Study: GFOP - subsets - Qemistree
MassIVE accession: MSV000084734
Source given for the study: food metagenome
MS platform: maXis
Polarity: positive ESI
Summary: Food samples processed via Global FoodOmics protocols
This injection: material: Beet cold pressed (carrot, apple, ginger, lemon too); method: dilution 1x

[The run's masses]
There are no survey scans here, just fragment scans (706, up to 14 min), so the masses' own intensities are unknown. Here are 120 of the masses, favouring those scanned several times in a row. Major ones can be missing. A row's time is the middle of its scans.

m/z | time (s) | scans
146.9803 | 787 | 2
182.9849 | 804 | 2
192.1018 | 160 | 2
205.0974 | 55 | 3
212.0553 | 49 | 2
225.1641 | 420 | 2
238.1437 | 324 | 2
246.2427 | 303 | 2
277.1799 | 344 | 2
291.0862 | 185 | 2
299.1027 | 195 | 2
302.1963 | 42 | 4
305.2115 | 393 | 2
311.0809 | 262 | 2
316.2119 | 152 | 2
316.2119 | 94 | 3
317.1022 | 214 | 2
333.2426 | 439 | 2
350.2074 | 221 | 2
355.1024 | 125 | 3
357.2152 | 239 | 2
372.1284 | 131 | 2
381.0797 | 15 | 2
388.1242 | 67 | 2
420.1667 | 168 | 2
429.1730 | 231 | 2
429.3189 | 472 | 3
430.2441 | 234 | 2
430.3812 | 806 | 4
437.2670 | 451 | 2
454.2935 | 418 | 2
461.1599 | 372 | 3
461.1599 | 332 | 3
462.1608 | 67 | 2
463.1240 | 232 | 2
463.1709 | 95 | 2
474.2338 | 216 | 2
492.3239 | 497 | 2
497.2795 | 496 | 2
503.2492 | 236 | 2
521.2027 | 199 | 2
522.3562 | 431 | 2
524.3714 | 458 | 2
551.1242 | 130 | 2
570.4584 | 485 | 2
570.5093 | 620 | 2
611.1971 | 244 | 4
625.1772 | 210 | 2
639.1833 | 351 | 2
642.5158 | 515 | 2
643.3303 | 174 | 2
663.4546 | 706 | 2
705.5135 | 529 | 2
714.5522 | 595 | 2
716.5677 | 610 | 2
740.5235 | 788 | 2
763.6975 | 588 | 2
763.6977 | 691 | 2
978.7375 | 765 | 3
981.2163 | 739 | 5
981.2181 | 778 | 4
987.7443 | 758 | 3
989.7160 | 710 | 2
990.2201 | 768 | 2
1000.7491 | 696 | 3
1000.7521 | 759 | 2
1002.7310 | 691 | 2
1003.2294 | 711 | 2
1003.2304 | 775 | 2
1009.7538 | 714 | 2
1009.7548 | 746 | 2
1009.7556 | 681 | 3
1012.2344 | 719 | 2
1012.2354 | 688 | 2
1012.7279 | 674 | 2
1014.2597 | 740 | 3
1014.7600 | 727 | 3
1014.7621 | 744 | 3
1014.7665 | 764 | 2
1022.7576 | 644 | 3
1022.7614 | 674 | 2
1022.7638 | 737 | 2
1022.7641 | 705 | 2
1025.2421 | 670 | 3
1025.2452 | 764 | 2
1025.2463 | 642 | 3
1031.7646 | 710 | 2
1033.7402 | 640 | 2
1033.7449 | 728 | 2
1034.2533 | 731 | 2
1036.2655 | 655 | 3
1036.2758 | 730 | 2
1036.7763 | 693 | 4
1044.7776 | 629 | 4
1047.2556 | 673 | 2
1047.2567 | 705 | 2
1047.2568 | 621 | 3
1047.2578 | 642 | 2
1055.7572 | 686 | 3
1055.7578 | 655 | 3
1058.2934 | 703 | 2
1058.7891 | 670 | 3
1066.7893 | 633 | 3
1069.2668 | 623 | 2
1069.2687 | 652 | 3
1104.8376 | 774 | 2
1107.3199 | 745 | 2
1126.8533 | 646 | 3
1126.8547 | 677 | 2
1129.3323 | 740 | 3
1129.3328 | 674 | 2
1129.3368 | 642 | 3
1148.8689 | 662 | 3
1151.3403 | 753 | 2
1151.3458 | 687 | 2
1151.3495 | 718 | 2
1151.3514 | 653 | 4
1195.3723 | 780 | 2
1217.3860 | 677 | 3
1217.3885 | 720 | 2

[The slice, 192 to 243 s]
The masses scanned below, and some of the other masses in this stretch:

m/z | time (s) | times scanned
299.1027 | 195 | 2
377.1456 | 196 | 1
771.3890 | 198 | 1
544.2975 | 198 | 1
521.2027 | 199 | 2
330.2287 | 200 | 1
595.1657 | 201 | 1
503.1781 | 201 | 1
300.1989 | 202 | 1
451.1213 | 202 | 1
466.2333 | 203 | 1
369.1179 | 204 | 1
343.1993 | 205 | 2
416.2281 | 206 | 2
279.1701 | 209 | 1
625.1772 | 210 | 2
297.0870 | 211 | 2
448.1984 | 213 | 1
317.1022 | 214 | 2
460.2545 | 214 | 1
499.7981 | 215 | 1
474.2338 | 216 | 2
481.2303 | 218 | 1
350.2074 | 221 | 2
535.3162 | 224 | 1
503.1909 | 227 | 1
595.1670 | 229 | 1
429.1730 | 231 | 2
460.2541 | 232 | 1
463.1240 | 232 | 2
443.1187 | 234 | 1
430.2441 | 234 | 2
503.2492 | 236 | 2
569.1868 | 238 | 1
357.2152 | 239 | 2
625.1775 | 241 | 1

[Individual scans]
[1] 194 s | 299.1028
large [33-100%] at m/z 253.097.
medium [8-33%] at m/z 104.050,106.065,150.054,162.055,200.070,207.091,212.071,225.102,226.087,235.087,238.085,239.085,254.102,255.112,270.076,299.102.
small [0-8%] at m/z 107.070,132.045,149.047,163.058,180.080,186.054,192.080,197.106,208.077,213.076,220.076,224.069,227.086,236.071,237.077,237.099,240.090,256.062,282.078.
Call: C16H15N2O4+; most likely C16H14N2O4 as [M+H]+. No structure assigned. (p = 0.99).
Peaks:
  104.050 C7H6N+ loss of C9H9NO4
  106.065 C7H8N+ loss of C9H7NO4
  132.045 C8H6NO+ loss of C8H9NO3
  150.054 C8H8NO2+ loss of C8H7NO2
  162.055 C9H8NO2+ loss of C7H7NO2
  180.080 C13H10N+ loss of C3H5NO4
  200.070 C12H10NO2+ loss of C4H5NO2
  212.071 C13H10NO2+ loss of C3H5NO2
  220.076 C15H10NO+ loss of CH5NO3
  225.102 C14H13N2O+ loss of C2H2O3
  226.087 C14H12NO2+ loss of C2H3NO2
  235.087 C15H11N2O+ loss of CH2O2 + H2O
  236.071 C15H10NO2+ loss of CH5NO2
  253.097 C15H13N2O2+ loss of CH2O2
  270.076 C15H12NO4+ loss of CH3N
  299.102 C16H15N2O4+ (precursor)
Structure candidates for C16H14N2O4 [M+H]+, most likely first:
  18% O=C(O)C1CC(C=Cn2ccc3cc(O)c(O)cc32)=CC=N1 (in silico)
  82% other

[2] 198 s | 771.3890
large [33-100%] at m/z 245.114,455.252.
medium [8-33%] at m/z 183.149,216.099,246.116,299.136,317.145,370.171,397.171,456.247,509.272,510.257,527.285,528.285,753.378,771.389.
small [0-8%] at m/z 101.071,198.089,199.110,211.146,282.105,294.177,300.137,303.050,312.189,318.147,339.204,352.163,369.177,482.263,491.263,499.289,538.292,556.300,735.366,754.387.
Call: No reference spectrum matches. No confident formula. Losses from the precursor: H2O to 753.378. Small ions: 101.071 C4H9N2O+.

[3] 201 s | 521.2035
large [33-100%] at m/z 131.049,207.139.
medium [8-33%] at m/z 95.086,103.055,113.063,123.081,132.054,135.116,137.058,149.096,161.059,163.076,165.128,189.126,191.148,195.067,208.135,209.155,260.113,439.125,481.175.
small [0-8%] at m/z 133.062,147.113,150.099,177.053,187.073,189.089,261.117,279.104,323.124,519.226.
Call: Composition C26H33O11+; not identified further. (p = 1.00).
Peaks:
  95.086 C7H11+
  103.055 C8H7+
  123.081 C8H11O+
  131.049 C9H7O+
  149.096 C10H13O+
  161.059 C10H9O2+
  163.076 C10H11O2+
  165.128 C11H17O+
  207.139 C13H19O2+
  209.155 C13H21O2+
  439.125 C20H23O11+ loss of C6H10
Structure candidates for C26H32O11 [M+H]+, most likely first:
  18% Dehydrodiconiferyl alcohol 4-O-beta-D-glucopyranoside, COc1cc(C2Oc3c(OC)cc(C=CCO)cc3C2CO)ccc1OC1OC(CO)C(O)C(O)C1O
  82% other

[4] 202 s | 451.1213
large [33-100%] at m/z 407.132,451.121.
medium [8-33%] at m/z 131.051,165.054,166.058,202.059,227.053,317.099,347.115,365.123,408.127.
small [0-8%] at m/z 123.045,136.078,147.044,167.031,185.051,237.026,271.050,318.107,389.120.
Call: Tentative composition C19H24NaO11+. (p = 0.76).
Peaks:
  123.045 C7H7O2+
  227.053 C8H12NaO6+
  317.099 C15H18NaO6+ loss of C4H6O5
  365.123 C18H21O8+ loss of CH3NaO3
  407.132 C18H24NaO9+ loss of CO2
  451.121 C19H24NaO11+ (precursor)

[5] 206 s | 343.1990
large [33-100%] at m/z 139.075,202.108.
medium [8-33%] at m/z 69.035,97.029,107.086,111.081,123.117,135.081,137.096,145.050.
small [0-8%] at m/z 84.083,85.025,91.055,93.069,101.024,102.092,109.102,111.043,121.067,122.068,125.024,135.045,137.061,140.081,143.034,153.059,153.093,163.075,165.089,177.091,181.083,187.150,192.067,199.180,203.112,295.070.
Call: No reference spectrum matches. No confident formula. Small ions: 143.034 C6H7O4+, 123.117 C9H15+, 107.086 C8H11+.

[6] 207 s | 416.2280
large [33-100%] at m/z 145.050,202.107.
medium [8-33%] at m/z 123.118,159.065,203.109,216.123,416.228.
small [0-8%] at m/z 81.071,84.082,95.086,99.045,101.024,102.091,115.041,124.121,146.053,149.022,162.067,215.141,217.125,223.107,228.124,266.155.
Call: C20H34NO8+; most likely C20H33NO8 as [M+H]+. No structure assigned. (p = 0.92).
Peaks:
  102.091 C5H12NO+
  123.118 C9H15+
  145.050 C6H9O4+
  159.065 C7H11O4+
  202.107 C9H16NO4+
  216.123 C10H18NO4+
  228.124 C11H18NO4+ loss of C9H16O4
  416.228 C20H34NO8+ (precursor)
Structure candidates for C20H33NO8 [M+H]+, most likely first:
  21% COC(=O)CCC(=O)OC1CC(C)(C)N(CCOC(=O)CCC(=O)O)C(C)(C)C1 (in silico)
  79% other

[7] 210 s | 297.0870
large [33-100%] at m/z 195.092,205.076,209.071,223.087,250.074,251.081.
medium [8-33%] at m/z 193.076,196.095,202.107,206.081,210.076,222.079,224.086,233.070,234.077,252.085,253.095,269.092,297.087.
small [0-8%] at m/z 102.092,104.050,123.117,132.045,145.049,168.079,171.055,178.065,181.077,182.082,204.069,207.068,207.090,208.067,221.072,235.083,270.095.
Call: C16H13N2O4+; most likely C16H12N2O4 as [M+H]+. No structure assigned. (p = 0.97).
Peaks:
  171.055 C10H7N2O+ loss of C6H6O3
  178.065 C13H8N+ loss of C3H5NO4
  193.076 C13H9N2+ loss of C3H4O4
  195.092 C13H11N2+ loss of C3H2O4
  205.076 C14H9N2+ loss of C2H4O4
  209.071 C13H9N2O+ loss of C3H4O3
  221.072 C14H9N2O+ loss of C2H4O3
  222.079 C14H10N2O+•
  223.087 C14H11N2O+ loss of C2H2O3
  233.070 C15H9N2O+ loss of CH2O2 + H2O
  250.074 C15H10N2O2+•
  251.081 C15H11N2O2+ loss of CH2O2
  269.092 C15H13N2O3+ loss of CO
  297.087 C16H13N2O4+ (precursor)
Structure candidates for C16H12N2O4 [M+H]+, most likely first:
  6% O=COC=Cc1ccnc(-c2cc(C=CC(=O)O)ccn2)c1
  5% 7-(5,6-dihydroxy-1H-indol-2-yl)-1H-indole-5,6-diol, Oc1cc2cc(-c3c(O)c(O)cc4cc[nH]c34)[nH]c2cc1O
  4% 4-(5,6-dihydroxy-1H-indol-2-yl)-1H-indole-5,6-diol, Oc1cc2cc(-c3c(O)c(O)cc4[nH]ccc34)[nH]c2cc1O
  4% O=C(O)c1cc(C=Cn2ccc3cc(O)c(O)cc32)ccn1 (in silico)
  3% 2-(5,6-dihydroxy-1H-indol-2-yl)-1H-indole-5,6-diol, Oc1cc2cc(-c3cc4cc(O)c(O)cc4[nH]3)[nH]c2cc1O
  78% other

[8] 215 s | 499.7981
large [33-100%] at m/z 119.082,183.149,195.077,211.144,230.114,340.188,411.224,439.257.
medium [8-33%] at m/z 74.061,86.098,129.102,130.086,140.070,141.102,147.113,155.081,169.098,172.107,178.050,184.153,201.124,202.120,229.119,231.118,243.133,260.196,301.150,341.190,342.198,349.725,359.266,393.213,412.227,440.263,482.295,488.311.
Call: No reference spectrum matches. No confident formula. Small ions: 169.098 C8H13N2O2+, 147.113 C6H15N2O2+, 141.102 C7H13N2O+, 130.086 C6H12NO2+, 129.102 C6H13N2O+, 119.082 C4H11N2O2+.

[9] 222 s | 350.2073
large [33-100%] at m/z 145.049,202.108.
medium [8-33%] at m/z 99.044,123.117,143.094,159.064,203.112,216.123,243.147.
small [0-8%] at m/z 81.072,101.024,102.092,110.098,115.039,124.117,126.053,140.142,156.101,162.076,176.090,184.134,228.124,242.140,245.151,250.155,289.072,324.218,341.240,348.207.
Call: C18H28N3O4+; most likely C18H27N3O4 as [M+H]+. No structure assigned. A better scan would help confirm this. (p = 0.85).
Peaks:
  99.044 C5H7O2+
  102.092 C5H12NO+
  115.039 C5H7O3+
  123.117 C9H15+
  145.049 C6H9O4+
  202.108 C9H16NO4+ loss of C9H12N2
  216.123 C10H18NO4+ loss of C8H10N2
  228.124 C11H18NO4+ loss of C7H10N2
Structure candidates for C18H27N3O4 [M+H]+, most likely first:
  5% Leu-Ala-Phe, CC(C)CC(N)C(=O)NC(C)C(=O)NC(Cc1ccccc1)C(=O)O
  5% Ile-Ala-Phe, CCC(C)C(N)C(=O)NC(C)C(=O)NC(Cc1ccccc1)C(=O)O
  90% other

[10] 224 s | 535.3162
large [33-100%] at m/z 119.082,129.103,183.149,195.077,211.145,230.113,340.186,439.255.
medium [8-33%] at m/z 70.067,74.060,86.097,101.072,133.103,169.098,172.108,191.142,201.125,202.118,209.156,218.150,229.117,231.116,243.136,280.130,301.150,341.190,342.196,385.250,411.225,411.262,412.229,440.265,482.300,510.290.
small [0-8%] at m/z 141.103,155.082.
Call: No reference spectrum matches. No confident formula. Small ions: 169.098 C8H13N2O2+, 155.082 C7H11N2O2+, 119.082 C4H11N2O2+, 86.097 C5H12N+, 74.060 C3H8NO+.

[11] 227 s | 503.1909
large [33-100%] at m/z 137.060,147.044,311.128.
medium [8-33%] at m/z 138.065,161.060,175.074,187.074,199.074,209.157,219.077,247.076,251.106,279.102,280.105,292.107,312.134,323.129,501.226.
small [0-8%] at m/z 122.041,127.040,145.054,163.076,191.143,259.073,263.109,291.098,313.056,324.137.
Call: [M+H-H2O]+ of C26H32O11; a weak lead is Dehydrodiconiferyl alcohol 4-O-beta-D-glucopyranoside, COc1cc(C2Oc3c(OC)cc(C=CCO)cc3C2CO)ccc1OC1OC(CO)C(O)C(O)C1O or something close to it. (p = 0.62). Class: 2-arylbenzofuran flavonoids.
Peaks:
  137.060 C8H9O2+
  147.044 C9H7O2+
  161.060 C10H9O2+
  163.076 C10H11O2+
  191.143 C13H19O+
  247.076 C17H11O2+
  251.106 C17H15O2+
  279.102 C18H15O3+
  311.128 C19H19O4+ loss of C7H12O6
  313.056 C13H13O9+ loss of C13H18O
  323.129 C20H19O4+ loss of C6H12O6

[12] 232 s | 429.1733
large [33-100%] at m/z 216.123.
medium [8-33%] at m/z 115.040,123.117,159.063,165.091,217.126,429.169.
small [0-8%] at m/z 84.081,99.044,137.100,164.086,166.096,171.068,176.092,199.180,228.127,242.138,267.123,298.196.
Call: Composition C18H30NaO10+; not identified further. A better scan would help confirm this. Some main peaks are unassigned, so the spectrum may be mixed.

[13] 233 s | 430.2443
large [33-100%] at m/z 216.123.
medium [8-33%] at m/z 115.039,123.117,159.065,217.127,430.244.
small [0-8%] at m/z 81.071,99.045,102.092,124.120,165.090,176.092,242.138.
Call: Likely COC(=O)CCC(=O)OCCN1C(C)(C)CC(OC(=O)CCC(=O)OC)CC1(C)C (C21H35NO8, [M+H]+). (p = 0.78). Class: Carboxylic acids and derivatives.
Peaks:
  102.092 C5H12NO+
  115.039 C5H7O3+
  123.117 C9H15+
  159.065 C7H11O4+
  165.090 C10H13O2+
  216.123 C10H18NO4+
  242.138 C12H20NO4+ loss of C9H16O4
  430.244 C21H36NO8+ (precursor)
Structure candidates for C21H35NO8 [M+H]+, most likely first:
  78% COC(=O)CCC(=O)OCCN1C(C)(C)CC(OC(=O)CCC(=O)OC)CC1(C)C
  22% other

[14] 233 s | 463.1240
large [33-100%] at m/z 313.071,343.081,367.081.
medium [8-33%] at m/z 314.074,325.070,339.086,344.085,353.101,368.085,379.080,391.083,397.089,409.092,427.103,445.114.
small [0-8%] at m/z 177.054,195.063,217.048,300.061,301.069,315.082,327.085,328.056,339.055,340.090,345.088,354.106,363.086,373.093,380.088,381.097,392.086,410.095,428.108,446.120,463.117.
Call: C22H22O11, [M+H]+: Isoscoparin or an isomer (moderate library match). COc1cc(-c2cc(=O)c3c(O)c(C4OC(CO)C(O)C(O)C4O)c(O)cc3o2)ccc1O The isomer Swertiajaponin (COc1cc2oc(-c3ccc(O)c(O)c3)cc(=O)c2c(O)c1C1OC(CO)C(O)C(O)C1O) fits about as well. (Phenylpropanoids and polyketides / Flavonoids).
Peaks:
  313.071 C17H13O6+ loss of C5H10O5
  339.086 C19H15O6+ loss of C3H8O5
  343.081 C18H15O7+ loss of C4H8O4
  363.086 C21H15O6+
  367.081 C20H15O7+
  381.097 C21H17O7+
  391.083 C22H15O7+
  409.092 C22H17O8+ loss of 3 H2O
  427.103 C22H19O9+ loss of 2 H2O
  445.114 C22H21O10+ loss of H2O

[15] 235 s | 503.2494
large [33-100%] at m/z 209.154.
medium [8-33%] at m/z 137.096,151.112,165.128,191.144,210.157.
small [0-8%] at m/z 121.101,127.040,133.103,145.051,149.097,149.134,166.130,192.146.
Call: [M+H]+ of C24H38O11; a weak lead is CC1=C(C=CC(C)OC2OC(COC3OCC(O)C(O)C3O)C(O)C(O)C2O)C(C)(C)CC(=O)C1 or something close to it. (p = 0.51). Class: Fatty Acyls.
Peaks:
  137.096 C9H13O+
  151.112 C10H15O+
  165.128 C11H17O+
  191.144 C13H19O+
  209.154 C13H21O2+
Structure candidates for C24H38O11 [M+H]+, most likely first:
  25% CC1=C(C=CC(C)OC2OC(COC3OCC(O)C(O)C3O)C(O)C(O)C2O)C(C)(C)CC(=O)C1
  7% CC1=CC(=O)CC(C)(C)C1C=CC(C)OC1OC(COC2OC(CO)C(O)C2O)C(O)C(O)C1O
  5% CC1=C(C=CC(C)OC2OC(CO)C(O)C(O)C2OC2OCC(O)(CO)C2O)C(C)(C)CC(=O)C1
  3% 3-Oxo-alpha-ionol 9-[apiosyl-(1->6)-glucoside], CC1=CC(=O)CC(C)(C)C1C=CC(C)OC1OC(COC2OCC(O)(CO)C2O)C(O)C(O)C1O
  60% other

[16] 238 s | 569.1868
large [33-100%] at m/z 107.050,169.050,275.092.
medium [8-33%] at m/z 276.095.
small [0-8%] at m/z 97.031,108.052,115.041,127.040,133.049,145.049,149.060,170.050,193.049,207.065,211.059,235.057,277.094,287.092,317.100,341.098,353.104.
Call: C26H33O14+; most likely C26H32O14 as [M+H]+. No structure assigned. (p = 1.00). Class: Flavonoids.
Peaks:
  107.050 C7H7O+
  127.040 C6H7O3+
  133.049 C5H9O4+
  145.049 C6H9O4+
  149.060 C9H9O2+
  169.050 C8H9O4+
  275.092 C15H15O5+

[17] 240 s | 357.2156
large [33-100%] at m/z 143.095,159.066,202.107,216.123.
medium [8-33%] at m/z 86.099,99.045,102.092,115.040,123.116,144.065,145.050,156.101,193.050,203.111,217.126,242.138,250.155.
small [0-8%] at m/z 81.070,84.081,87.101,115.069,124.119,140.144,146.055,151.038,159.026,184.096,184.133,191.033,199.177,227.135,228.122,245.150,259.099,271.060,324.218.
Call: Probably not a sample metabolite as such: magnesium adduct ion, MgC17H34N2O2Cl+. (p = 0.51)

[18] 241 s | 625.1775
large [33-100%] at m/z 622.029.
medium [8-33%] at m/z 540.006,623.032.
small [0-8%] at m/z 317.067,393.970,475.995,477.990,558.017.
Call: Composition C28H33O16+; not identified further. Some main peaks are unassigned, so the spectrum may be mixed.

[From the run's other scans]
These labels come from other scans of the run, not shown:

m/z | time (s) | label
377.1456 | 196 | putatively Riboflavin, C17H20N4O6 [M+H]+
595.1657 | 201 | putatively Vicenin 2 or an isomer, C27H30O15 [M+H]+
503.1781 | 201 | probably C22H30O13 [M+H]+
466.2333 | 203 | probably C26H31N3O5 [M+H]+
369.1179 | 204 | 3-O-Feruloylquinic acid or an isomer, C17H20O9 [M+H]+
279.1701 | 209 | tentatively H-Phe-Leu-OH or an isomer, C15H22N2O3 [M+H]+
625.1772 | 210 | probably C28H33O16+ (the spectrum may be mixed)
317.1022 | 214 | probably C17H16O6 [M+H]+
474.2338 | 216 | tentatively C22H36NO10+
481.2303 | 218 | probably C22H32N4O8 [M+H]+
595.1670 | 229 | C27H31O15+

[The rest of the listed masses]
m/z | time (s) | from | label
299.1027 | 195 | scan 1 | probably C16H14N2O4 [M+H]+
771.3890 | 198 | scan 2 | unlabelled
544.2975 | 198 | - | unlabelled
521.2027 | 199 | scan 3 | C26H33O11+
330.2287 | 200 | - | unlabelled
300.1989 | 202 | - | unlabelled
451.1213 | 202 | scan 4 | tentatively C19H24NaO11+
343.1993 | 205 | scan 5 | unlabelled
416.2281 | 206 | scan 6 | probably C20H33NO8 [M+H]+
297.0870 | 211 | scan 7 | probably C16H12N2O4 [M+H]+
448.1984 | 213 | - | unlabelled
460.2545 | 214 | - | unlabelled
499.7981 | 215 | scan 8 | unlabelled
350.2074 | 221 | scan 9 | probably C18H27N3O4 [M+H]+
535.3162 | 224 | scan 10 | unlabelled
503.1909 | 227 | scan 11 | tentatively Dehydrodiconiferyl alcohol 4-O-beta-D-glucopyranoside or an isomer, C26H32O11 [M+H-H2O]+
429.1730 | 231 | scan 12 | probably C18H30NaO10+ (the spectrum may be mixed)
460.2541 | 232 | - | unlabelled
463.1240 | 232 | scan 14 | tentatively Isoscoparin or an isomer, C22H22O11 [M+H]+
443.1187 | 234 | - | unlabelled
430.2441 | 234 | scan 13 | likely COC(=O)CCC(=O)OCCN1C(C)(C)CC(OC(=O)CCC(=O)OC)CC1(C)C, C21H35NO8 [M+H]+, usually a lab contaminant
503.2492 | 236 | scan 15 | tentatively CC1=C(C=CC(C)OC2OC(COC3OCC(O)C(O)C3O)C(O)C(O)C2O)C(C)(C)CC(=O)C1 or an isomer, C24H38O11 [M+H]+
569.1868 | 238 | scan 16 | probably C26H32O14 [M+H]+
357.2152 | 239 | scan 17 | probably a magnesium adduct ion
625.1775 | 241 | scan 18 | probably C28H33O16+ (the spectrum may be mixed)